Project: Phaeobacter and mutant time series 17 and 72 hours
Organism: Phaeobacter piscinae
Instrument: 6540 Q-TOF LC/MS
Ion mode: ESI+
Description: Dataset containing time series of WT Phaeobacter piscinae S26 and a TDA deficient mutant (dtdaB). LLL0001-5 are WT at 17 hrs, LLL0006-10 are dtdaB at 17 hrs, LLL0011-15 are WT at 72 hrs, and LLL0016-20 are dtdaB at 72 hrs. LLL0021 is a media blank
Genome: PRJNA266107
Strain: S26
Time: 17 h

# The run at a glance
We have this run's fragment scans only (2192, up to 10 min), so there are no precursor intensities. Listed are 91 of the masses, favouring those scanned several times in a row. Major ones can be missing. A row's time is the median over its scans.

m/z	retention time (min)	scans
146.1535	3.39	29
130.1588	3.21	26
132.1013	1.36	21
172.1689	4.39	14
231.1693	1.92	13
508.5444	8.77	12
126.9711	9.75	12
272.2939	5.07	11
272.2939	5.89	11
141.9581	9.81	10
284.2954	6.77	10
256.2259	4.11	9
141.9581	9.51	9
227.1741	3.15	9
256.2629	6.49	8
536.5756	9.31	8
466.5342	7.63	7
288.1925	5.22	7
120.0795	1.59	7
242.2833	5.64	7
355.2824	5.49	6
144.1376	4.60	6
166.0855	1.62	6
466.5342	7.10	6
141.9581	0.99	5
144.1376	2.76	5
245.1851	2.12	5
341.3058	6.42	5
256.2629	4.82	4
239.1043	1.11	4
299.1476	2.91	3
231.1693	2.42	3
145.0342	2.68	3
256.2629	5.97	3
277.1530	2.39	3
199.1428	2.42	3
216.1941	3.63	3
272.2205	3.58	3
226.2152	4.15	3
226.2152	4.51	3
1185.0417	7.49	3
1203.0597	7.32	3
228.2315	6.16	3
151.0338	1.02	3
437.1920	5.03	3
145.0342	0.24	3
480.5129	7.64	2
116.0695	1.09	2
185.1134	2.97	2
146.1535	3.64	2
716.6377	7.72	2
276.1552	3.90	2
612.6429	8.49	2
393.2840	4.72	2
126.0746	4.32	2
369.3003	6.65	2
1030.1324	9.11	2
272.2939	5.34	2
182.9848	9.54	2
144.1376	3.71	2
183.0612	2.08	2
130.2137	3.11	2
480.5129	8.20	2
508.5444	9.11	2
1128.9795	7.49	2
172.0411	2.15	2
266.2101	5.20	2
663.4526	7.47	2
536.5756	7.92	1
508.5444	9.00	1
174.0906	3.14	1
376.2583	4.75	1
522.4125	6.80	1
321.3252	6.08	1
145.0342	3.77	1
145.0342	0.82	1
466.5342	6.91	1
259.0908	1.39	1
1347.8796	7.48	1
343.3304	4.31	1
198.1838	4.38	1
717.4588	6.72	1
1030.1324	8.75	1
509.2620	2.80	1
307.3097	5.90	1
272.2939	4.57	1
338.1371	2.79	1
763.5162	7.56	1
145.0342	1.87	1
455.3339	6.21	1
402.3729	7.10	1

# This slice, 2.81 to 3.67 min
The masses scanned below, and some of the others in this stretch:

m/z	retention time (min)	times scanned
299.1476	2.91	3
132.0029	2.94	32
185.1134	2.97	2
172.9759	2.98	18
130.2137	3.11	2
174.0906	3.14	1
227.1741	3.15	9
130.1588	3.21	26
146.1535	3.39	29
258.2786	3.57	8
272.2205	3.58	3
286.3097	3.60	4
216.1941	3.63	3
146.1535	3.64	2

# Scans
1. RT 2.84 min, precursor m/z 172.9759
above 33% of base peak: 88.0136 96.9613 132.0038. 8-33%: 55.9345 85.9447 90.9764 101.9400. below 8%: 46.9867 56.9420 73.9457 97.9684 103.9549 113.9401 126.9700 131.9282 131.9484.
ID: Reads as inorganic or metal-containing ion.

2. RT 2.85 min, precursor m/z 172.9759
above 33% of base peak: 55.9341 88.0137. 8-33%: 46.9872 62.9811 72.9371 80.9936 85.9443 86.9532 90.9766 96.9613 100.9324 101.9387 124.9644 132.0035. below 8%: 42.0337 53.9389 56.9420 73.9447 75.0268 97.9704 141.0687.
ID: Reads as inorganic or metal-containing ion.

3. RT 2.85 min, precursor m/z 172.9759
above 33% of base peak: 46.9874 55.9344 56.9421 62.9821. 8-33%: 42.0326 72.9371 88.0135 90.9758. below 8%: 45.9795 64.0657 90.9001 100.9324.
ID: Reads as inorganic or metal-containing ion.

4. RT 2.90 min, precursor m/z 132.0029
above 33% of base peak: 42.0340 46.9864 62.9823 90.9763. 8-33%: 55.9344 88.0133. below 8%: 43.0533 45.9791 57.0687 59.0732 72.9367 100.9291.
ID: Reads as inorganic or metal-containing ion.

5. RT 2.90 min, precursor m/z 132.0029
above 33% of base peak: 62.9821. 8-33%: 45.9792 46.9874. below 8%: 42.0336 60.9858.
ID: Reads as inorganic or metal-containing ion.

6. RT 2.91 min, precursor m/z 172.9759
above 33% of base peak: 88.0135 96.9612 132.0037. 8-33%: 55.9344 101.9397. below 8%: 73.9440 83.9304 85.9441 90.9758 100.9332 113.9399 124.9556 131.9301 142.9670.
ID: Reads as inorganic or metal-containing ion.

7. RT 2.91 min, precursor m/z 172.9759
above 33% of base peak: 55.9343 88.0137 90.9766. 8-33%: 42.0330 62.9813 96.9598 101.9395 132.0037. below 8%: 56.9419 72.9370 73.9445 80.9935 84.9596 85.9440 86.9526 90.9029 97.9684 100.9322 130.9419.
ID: Reads as inorganic or metal-containing ion.

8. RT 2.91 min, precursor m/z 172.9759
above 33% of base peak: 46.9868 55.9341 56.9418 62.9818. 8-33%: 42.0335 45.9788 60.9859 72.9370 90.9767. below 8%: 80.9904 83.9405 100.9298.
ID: Reads as inorganic or metal-containing ion.

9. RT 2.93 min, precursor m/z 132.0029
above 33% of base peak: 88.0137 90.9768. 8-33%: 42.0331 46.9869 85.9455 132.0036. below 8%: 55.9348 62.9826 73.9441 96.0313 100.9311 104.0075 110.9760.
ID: Reads as inorganic or metal-containing ion. This scan alone may not settle the call.

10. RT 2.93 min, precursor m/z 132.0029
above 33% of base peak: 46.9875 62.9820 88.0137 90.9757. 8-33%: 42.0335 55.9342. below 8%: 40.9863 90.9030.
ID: Reads as inorganic or metal-containing ion.

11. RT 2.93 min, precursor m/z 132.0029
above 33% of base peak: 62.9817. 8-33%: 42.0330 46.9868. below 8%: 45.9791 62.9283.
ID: Reads as inorganic or metal-containing ion.

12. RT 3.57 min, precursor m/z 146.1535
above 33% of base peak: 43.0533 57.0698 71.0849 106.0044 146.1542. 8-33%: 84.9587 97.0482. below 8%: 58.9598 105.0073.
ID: Ion formula C8H20NO+; adduct and structure open.
Assigned peaks: 43.0533 C3H7+; 57.0698 C4H9+; 71.0849 C5H11+; 146.1542 C8H20NO+ precursor

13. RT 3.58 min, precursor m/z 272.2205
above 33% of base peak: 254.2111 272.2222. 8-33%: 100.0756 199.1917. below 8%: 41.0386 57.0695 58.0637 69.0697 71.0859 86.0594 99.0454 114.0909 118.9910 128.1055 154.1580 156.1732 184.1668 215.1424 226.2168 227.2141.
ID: Likely formula C15H29NO3 ([M+H]+, ion C15H30NO3+).
Assigned peaks: 41.0386 C3H5+; 57.0695 C4H9+; 69.0697 C5H9+; 71.0859 C5H11+; 86.0594 C4H8NO+; 100.0756 C5H10NO+; 114.0909 C6H12NO+; 226.2168 C14H28NO+; 254.2111 C15H28NO2+; 272.2222 C15H30NO3+ precursor

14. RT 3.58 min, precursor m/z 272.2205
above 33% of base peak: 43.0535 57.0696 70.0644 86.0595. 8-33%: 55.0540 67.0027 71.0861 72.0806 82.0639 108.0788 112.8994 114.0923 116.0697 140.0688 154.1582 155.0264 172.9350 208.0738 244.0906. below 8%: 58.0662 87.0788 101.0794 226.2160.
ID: Likely formula C15H29NO3 ([M+H]+, ion C15H30NO3+).
Assigned peaks: 43.0535 C3H7+; 55.0540 C4H7+; 57.0696 C4H9+; 58.0662 C3H8N+; 70.0644 C4H8N+; 71.0861 C5H11+; 72.0806 C4H10N+; 86.0595 C4H8NO+; 116.0697 C5H10NO2+; 154.1582 C10H20N+; 226.2160 C14H28NO+
Structure candidates for C15H29NO3 [M+H]+, most likely first: CCCCCCCCC(C)N1CC(O)CC1C(=O)O (16%); 1-decyl-4-hydroxypyrrolidine-2-carboxylic acid, CCCCCCCCCCN1CC(O)CC1C(=O)O (7%); other (77%)

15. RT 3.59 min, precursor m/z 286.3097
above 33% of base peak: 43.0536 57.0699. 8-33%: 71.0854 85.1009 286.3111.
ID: Ion formula C18H40NO+; adduct and structure open.
Assigned peaks: 43.0536 C3H7+; 57.0699 C4H9+; 71.0854 C5H11+; 85.1009 C6H13+; 286.3111 C18H40NO+ precursor

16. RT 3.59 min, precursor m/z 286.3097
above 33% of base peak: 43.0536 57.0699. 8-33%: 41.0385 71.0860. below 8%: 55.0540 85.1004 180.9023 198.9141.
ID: Ion formula C18H40NO+; adduct and structure open.
Assigned peaks: 41.0385 C3H5+; 43.0536 C3H7+; 55.0540 C4H7+; 57.0699 C4H9+; 71.0860 C5H11+; 85.1004 C6H13+

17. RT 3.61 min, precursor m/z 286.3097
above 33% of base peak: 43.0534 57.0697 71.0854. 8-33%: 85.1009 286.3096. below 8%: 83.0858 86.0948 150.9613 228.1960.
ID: Ion formula C18H40NO+; adduct and structure open.
Assigned peaks: 43.0534 C3H7+; 57.0697 C4H9+; 71.0854 C5H11+; 83.0858 C6H11+; 85.1009 C6H13+; 286.3096 C18H40NO+ precursor

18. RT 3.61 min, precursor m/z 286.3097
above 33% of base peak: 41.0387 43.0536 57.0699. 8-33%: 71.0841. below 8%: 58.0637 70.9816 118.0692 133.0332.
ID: Ion formula C18H40NO+; adduct and structure open.
Assigned peaks: 41.0387 C3H5+; 43.0536 C3H7+; 57.0699 C4H9+

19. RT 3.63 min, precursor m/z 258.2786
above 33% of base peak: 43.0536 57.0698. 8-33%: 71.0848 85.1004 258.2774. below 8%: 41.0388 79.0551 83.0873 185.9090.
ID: Ion formula C16H36NO+; adduct and structure open.
Assigned peaks: 41.0388 C3H5+; 43.0536 C3H7+; 57.0698 C4H9+; 71.0848 C5H11+; 85.1004 C6H13+; 258.2774 C16H36NO+ precursor

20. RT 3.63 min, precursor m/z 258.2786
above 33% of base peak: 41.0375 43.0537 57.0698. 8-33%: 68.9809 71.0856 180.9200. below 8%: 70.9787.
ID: Ion formula C16H36NO+; adduct and structure open.
Assigned peaks: 41.0375 C3H5+; 43.0537 C3H7+; 57.0698 C4H9+; 71.0856 C5H11+

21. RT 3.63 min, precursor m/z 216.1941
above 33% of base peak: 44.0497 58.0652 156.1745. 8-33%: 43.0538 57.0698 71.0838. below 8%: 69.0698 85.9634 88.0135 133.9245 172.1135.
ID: Likely formula C12H25NO2 ([M+H]+, ion C12H26NO2+).
Assigned peaks: 43.0538 C3H7+; 44.0497 C2H6N+; 57.0698 C4H9+; 58.0652 C3H8N+; 156.1745 C10H22N+

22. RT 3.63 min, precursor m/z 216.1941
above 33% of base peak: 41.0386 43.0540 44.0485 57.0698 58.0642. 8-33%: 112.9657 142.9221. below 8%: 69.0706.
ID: Likely formula C12H25NO2 ([M+H]+, ion C12H26NO2+).
Assigned peaks: 41.0386 C3H5+; 43.0540 C3H7+; 44.0485 C2H6N+; 57.0698 C4H9+; 58.0642 C3H8N+; 69.0706 C5H9+

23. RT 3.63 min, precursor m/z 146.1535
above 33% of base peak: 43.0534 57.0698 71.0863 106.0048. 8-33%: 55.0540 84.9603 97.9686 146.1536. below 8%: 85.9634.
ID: Ion formula C8H20NO+; adduct and structure open.
Assigned peaks: 43.0534 C3H7+; 55.0540 C4H7+; 57.0698 C4H9+; 71.0863 C5H11+; 146.1536 C8H20NO+ precursor

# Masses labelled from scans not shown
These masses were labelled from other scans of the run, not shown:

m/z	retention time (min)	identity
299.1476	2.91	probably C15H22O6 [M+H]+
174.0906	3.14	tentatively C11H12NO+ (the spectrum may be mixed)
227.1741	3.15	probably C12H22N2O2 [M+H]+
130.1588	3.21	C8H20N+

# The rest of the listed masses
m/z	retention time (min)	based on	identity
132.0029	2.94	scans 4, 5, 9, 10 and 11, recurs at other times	probably an inorganic or metal-containing ion (perhaps background, or a peak's tail)
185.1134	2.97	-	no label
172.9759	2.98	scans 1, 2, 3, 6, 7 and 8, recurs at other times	probably an inorganic or metal-containing ion (perhaps background, or a peak's tail)
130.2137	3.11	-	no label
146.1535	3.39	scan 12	C8H20NO+
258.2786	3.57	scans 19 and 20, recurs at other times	C16H36NO+ (perhaps background, or a peak's tail)
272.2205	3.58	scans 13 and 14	probably C15H29NO3 [M+H]+
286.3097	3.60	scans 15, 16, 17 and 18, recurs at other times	C18H40NO+ (perhaps background, or a peak's tail)
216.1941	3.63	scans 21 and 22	probably C12H25NO2 [M+H]+
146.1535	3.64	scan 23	C8H20NO+